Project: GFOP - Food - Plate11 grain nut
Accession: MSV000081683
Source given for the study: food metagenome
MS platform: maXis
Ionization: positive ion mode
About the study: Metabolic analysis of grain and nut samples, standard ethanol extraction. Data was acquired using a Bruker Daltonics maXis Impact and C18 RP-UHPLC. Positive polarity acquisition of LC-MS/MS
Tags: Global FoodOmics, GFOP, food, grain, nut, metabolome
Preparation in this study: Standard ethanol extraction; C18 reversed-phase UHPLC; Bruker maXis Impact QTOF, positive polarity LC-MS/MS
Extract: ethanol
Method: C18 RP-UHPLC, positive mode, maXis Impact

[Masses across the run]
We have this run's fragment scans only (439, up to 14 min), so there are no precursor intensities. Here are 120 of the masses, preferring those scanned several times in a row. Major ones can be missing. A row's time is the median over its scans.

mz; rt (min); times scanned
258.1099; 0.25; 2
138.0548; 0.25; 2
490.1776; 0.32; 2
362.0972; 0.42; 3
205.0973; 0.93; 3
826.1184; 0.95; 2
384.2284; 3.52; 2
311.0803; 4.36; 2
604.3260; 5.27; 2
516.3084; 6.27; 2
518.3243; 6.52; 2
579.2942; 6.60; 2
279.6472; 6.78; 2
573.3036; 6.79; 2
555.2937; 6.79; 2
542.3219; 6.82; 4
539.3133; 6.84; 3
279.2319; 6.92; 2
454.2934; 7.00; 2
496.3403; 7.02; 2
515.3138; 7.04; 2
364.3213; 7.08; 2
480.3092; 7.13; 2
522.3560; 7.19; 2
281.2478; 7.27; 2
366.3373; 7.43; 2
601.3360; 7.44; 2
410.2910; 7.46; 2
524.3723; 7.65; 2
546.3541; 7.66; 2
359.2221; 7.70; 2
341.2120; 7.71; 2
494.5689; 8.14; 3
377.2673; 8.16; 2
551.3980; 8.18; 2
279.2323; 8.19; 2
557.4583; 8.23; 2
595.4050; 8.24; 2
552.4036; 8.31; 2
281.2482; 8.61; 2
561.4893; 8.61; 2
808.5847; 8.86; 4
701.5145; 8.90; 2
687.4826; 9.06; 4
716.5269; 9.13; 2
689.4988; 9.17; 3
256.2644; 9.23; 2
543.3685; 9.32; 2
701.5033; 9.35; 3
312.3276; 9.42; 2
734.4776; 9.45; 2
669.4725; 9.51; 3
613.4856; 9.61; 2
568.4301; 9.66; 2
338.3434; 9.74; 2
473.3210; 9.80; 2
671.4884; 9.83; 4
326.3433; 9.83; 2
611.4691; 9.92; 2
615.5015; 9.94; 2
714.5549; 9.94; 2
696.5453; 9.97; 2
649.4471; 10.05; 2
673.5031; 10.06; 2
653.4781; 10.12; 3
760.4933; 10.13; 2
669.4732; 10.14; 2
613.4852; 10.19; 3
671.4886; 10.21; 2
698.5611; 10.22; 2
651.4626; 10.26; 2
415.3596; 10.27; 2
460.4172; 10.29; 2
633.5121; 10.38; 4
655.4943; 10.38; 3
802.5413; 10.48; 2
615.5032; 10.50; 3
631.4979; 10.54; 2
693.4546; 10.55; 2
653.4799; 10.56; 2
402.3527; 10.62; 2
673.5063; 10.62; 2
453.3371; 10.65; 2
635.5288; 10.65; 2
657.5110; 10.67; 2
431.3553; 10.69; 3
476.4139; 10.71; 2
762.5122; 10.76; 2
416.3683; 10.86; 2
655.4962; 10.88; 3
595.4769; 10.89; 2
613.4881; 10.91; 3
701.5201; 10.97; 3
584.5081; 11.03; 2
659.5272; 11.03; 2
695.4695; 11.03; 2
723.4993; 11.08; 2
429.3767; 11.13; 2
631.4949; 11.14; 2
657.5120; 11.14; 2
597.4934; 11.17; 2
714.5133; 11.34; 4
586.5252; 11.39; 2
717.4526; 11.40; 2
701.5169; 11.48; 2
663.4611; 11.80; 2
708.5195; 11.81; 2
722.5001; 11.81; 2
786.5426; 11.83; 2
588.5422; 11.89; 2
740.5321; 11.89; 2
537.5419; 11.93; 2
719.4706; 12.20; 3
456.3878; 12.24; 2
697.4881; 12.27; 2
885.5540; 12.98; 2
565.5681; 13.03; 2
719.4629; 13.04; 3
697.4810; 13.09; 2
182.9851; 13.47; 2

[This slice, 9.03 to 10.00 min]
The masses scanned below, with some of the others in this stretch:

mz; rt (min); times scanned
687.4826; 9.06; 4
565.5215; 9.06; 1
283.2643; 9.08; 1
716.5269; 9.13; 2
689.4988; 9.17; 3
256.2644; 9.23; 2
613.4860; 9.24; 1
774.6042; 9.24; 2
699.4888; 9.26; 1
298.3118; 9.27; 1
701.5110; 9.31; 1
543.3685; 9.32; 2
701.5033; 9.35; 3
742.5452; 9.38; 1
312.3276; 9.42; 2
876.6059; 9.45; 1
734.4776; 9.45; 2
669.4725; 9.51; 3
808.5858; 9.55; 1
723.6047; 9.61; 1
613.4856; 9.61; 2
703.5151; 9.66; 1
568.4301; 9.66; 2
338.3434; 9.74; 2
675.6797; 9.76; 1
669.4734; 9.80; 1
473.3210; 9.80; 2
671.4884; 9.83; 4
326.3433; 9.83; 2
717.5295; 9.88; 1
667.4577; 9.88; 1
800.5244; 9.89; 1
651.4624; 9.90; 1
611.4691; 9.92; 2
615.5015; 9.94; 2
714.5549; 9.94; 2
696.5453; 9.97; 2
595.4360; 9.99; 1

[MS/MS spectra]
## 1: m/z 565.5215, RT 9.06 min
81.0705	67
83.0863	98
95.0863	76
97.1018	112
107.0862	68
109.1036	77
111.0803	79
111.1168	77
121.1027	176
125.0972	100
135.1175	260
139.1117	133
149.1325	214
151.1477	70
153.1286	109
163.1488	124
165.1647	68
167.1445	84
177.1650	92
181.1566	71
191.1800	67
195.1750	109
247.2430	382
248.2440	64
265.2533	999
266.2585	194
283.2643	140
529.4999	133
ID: The ion is C36H69O4+. Estimated probability 1.00. Likely class: Fatty Acyls.
Annotated peaks:
81.0705 = C6H9+
83.0863 = C6H11+
95.0863 = C7H11+
97.1018 = C7H13+
107.0862 = C8H11+
111.0803 = C7H11O+
111.1168 = C8H15+
125.0972 = C8H13O+
135.1175 = C10H15+
139.1117 = C9H15O+
149.1325 = C11H17+
151.1477 = C11H19+
153.1286 = C10H17O+
163.1488 = C12H19+
165.1647 = C12H21+
167.1445 = C11H19O+
177.1650 = C13H21+
191.1800 = C14H23+
195.1750 = C13H23O+
247.2430 = C18H31+
265.2533 = C18H33O+
283.2643 = C18H35O2+
529.4999 = C36H65O2+

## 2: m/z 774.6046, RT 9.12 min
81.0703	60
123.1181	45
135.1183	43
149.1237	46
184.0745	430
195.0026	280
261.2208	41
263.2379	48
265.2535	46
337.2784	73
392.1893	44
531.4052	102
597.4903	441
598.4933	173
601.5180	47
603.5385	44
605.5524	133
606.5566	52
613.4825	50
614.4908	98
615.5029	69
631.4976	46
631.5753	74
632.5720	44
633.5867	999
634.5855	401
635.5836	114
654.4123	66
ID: Tentative composition C43H85NO8P+. Estimated probability 0.76. Likely class: Glycerophospholipids.
Annotated peaks:
81.0703 = C6H9+
123.1181 = C9H15+
184.0745 = C5H15NO4P+
261.2208 = C18H29O+
263.2379 = C18H31O+
265.2535 = C18H33O+
603.5385 = C39H71O4+
605.5524 = C39H73O4+
613.4825 = C32H70O8P+
614.4908 = C35H69NO5P+
632.5720 = C37H79NO4P+
633.5867 = C41H77O4+

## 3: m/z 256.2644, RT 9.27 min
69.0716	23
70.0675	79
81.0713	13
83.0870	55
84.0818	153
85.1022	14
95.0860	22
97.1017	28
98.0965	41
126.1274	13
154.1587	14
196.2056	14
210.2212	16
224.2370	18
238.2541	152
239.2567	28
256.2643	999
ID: Ion C16H34NO+, likely [M+H]+ of C16H33NO; structure open. Estimated probability 0.98.
Annotated peaks:
84.0818 = C5H10N+
85.1022 = C6H13+
95.0860 = C7H11+
97.1017 = C7H13+
98.0965 = C6H12N+
126.1274 = C8H16N+
154.1587 = C10H20N+
196.2056 = C13H26N+
210.2212 = C14H28N+
224.2370 = C15H30N+
238.2541 = C16H32N+
256.2643 = C16H34NO+ (precursor)

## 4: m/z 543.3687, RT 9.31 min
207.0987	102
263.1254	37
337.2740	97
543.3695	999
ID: Tentative composition C31H52NaO6+.
Annotated peaks:
207.0987 = C10H16NaO3+
263.1254 = C13H20NaO4+
543.3695 = C31H52NaO6+ (precursor)

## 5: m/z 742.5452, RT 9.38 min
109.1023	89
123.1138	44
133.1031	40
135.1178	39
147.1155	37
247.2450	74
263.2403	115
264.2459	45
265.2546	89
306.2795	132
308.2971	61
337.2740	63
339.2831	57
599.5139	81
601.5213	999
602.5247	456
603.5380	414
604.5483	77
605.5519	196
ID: Ion C41H77NO8P+, likely [M+H]+ of C41H76NO8P; structure open. Estimated probability 0.96. Likely class: Glycerophospholipids.
Annotated peaks:
109.1023 = C8H13+
265.2546 = C18H33O+
306.2795 = C20H36NO+
308.2971 = C20H38NO+
337.2740 = C21H37O3+
601.5213 = C39H69O4+
603.5380 = C39H71O4+
605.5519 = C39H73O4+

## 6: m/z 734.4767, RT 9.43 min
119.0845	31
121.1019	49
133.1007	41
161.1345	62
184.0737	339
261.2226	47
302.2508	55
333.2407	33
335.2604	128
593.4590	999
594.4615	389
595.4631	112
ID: The ion is C41H69NO8P+. Estimated probability 1.00. Likely class: Glycerophospholipids.
Annotated peaks:
121.1019 = C9H13+
133.1007 = C10H13+
184.0737 = C5H15NO4P+
261.2226 = C18H29O+
335.2604 = C21H35O3+
593.4590 = C39H61O4+

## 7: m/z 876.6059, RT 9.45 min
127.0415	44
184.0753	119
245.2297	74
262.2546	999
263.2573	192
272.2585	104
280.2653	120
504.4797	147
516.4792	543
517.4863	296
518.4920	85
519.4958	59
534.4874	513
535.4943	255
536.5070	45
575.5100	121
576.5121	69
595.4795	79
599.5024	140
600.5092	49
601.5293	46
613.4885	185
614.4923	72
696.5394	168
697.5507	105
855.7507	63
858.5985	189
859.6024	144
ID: Tentatively the lipid Hex2Cer 34:2;O3 (C46H85NO14, [M+H]+). Estimated probability 0.66.
Annotated peaks:
184.0753 = C12H10NO+
262.2546 = C18H32N+
272.2585 = C16H34NO2+
280.2653 = C18H34NO+
504.4797 = C33H62NO2+
516.4792 = C34H62NO2+
534.4874 = C34H64NO3+
536.5070 = C34H66NO3+
595.4795 = C32H67O9+
858.5985 = C46H84NO13+
859.6024 = C46H85NO13+•

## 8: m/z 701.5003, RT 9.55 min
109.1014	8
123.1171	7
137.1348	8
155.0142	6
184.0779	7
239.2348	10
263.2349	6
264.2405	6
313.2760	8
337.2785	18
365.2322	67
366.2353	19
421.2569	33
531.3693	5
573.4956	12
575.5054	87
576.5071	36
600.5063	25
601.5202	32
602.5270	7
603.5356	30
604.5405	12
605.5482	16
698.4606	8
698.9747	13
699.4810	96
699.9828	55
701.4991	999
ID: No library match. Formula: undetermined. Small ions: 123.1171 C9H15+, 109.1014 C8H13+.

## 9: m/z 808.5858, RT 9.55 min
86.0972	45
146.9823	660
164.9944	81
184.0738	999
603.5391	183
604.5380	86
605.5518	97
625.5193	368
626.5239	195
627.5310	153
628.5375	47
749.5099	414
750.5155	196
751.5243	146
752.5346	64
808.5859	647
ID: Tentative composition C44H84NNaO8P+. Estimated probability 0.87. Likely class: Glycerophospholipids. A better scan would help confirm this.
Annotated peaks:
86.0972 = C5H12N+
146.9823 = C2H5NaO4P+
626.5239 = C35H74NNaO4P+
749.5099 = C41H75NaO8P+
751.5243 = C41H77NaO8P+
808.5859 = C44H84NNaO8P+ (precursor)

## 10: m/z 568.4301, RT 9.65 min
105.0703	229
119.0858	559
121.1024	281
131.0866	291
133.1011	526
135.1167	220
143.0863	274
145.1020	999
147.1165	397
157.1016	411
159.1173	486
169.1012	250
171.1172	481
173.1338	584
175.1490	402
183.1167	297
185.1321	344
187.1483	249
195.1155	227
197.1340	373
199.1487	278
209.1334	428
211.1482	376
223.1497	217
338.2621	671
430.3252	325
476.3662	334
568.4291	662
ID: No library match. Formula: undetermined. Small ions: 173.1338 C13H17+, 171.1172 C13H15+, 169.1012 C13H13+, 159.1173 C12H15+, 157.1016 C12H13+, 147.1165 C11H15+, 145.1020 C11H13+, 143.0863 C11H11+, 135.1167 C10H15+, 133.1011 C10H13+, 131.0866 C10H11+, 121.1024 C9H13+, 119.0858 C9H11+, 105.0703 C8H9+.

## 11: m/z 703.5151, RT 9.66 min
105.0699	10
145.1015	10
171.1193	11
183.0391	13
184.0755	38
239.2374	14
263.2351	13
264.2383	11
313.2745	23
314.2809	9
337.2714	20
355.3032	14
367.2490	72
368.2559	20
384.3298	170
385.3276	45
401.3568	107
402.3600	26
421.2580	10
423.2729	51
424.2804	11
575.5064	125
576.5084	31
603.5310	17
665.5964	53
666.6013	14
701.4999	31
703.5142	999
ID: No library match. Formula: undetermined. Small ions: 145.1015 C11H13+, 105.0699 C8H9+.

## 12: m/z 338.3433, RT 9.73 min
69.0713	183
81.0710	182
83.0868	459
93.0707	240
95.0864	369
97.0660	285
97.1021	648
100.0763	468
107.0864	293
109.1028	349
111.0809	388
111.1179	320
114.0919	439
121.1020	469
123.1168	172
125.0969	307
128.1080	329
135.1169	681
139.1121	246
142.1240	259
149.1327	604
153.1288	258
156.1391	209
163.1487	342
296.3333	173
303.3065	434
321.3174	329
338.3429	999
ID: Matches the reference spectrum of FA 22:1 amide: C22H43NO, ion [M+H]+. Compound class: fatty acid amide.
Annotated peaks:
81.0710 = C6H9+
93.0707 = C7H9+
95.0864 = C7H11+
97.0660 = C6H9O+
97.1021 = C7H13+
100.0763 = C5H10NO+
107.0864 = C8H11+
111.0809 = C7H11O+
111.1179 = C8H15+
114.0919 = C6H12NO+
121.1020 = C9H13+
123.1168 = C9H15+
125.0969 = C8H13O+
128.1080 = C7H14NO+
135.1169 = C10H15+
139.1121 = C9H15O+
142.1240 = C8H16NO+
149.1327 = C11H17+
153.1288 = C10H17O+
156.1391 = C9H18NO+
163.1487 = C12H19+
303.3065 = C22H39+
321.3174 = C22H41O+
338.3429 = C22H44NO+ (precursor)

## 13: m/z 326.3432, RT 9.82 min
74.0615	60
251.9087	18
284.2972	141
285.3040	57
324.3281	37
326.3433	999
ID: Tentative composition C21H44NO+. Estimated probability 0.63.
Annotated peaks:
284.2972 = C18H38NO+
326.3433 = C21H44NO+ (precursor)

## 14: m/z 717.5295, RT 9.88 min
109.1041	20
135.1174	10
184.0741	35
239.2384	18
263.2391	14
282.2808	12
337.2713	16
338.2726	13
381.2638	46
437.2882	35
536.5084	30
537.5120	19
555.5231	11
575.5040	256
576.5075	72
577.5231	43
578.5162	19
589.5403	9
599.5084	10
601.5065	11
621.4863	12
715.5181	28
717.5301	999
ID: Tentative composition C39H75NO8P+. What was isolated is the M+1 isotope of that ion. Estimated probability 0.89.

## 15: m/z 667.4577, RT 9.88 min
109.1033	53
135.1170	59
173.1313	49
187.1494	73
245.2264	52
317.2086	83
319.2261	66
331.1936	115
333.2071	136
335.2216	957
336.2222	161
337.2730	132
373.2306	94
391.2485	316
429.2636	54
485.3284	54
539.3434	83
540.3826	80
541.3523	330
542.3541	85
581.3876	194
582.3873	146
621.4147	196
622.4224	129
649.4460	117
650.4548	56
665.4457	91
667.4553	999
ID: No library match. Formula: undetermined. Neutral losses: H2O to 649.4460, C2H6O to 621.4147. Small ions: 135.1170 C10H15+.

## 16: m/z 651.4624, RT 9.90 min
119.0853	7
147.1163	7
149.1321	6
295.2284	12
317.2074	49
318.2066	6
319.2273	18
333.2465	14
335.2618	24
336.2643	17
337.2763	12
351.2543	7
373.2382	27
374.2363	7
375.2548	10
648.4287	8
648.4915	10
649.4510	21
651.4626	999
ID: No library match. Formula: undetermined. Small ions: 149.1321 C11H17+, 119.0853 C9H11+.

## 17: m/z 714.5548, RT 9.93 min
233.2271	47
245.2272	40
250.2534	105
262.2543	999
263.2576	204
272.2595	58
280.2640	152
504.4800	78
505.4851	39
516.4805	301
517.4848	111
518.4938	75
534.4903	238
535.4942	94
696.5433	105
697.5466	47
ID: Tentatively the lipid HexCer 34:2;O3 (C40H75NO9, [M+H]+). Estimated probability 0.53.
Annotated peaks:
233.2271 = C17H29+
250.2534 = C17H32N+
262.2543 = C18H32N+
272.2595 = C16H34NO2+
280.2640 = C18H34NO+
504.4800 = C33H62NO2+
516.4805 = C34H62NO2+
518.4938 = C34H64NO2+
534.4903 = C34H64NO3+
696.5433 = C40H74NO8+

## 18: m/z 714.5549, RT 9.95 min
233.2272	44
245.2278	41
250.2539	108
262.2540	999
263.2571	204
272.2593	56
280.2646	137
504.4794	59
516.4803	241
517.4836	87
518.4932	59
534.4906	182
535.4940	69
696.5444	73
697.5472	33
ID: Tentatively the lipid HexCer 34:2;O3 (C40H75NO9, [M+H]+). Estimated probability 0.53.
Annotated peaks:
233.2272 = C17H29+
245.2278 = C18H29+
250.2539 = C17H32N+
262.2540 = C18H32N+
272.2593 = C16H34NO2+
280.2646 = C18H34NO+
504.4794 = C33H62NO2+
516.4803 = C34H62NO2+
518.4932 = C34H64NO2+
534.4906 = C34H64NO3+
696.5444 = C40H74NO8+

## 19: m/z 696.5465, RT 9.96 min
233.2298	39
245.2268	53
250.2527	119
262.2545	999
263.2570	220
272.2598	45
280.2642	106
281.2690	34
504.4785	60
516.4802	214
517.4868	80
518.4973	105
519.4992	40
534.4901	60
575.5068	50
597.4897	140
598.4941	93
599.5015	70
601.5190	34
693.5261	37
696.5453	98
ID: Comes out with scan 17, and together they fit one molecule, C40H75NO9, as [M+H]+ there and [M+H-H2O]+ here. From this scan alone: Tentatively the lipid HexCer 34:3;O2 (C40H73NO8, [M+H]+). Estimated probability 0.65.
Annotated peaks:
245.2268 = C18H29+
250.2527 = C17H32N+
262.2545 = C18H32N+
272.2598 = C16H34NO2+
280.2642 = C18H34NO+
504.4785 = C33H62NO2+
516.4802 = C34H62NO2+
518.4973 = C34H64NO2+
534.4901 = C34H64NO3+
575.5068 = C37H67O4+
597.4897 = C39H65O4+
599.5015 = C39H67O4+
696.5453 = C40H74NO8+ (precursor)

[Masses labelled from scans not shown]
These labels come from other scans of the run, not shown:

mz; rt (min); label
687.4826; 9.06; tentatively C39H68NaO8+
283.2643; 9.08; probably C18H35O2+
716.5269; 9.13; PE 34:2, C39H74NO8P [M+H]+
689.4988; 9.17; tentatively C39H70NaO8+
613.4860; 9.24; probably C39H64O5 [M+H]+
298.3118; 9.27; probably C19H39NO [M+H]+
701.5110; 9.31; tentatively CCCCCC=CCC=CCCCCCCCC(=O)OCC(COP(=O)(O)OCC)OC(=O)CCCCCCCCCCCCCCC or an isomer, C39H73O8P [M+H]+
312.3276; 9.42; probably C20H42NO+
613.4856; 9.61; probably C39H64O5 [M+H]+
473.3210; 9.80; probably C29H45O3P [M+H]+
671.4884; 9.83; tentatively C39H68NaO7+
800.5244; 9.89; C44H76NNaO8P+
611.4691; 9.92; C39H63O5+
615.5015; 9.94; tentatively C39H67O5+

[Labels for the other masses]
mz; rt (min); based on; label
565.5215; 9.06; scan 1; C36H69O4+
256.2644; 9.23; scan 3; probably C16H33NO [M+H]+
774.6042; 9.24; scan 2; tentatively C43H85NO8P+
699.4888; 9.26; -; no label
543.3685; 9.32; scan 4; tentatively C31H52NaO6+
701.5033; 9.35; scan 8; no label
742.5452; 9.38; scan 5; probably C41H76NO8P [M+H]+
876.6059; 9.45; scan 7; tentatively Hex2Cer 34:2;O3, C46H85NO14 [M+H]+
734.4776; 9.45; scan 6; C41H69NO8P+
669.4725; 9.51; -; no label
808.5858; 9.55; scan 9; tentatively C44H84NNaO8P+
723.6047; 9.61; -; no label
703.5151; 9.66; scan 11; no label
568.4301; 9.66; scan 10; no label
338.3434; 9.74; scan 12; putatively FA 22:1 amide, C22H43NO [M+H]+, usually a lab contaminant
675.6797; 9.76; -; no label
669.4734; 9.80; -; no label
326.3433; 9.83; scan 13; tentatively C21H44NO+
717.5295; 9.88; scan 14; perhaps an isotope peak of C39H75NO8P+
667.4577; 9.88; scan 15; no label
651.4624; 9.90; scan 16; no label
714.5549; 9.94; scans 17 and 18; tentatively HexCer 34:2;O3, C40H75NO9 [M+H]+
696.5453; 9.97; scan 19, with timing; tentatively HexCer 34:3;O2, C40H73NO8 [M+H]+, though it may just be [M+H-H2O]+ of the molecule that gives 714.5549 (tentatively HexCer 34:2;O3)
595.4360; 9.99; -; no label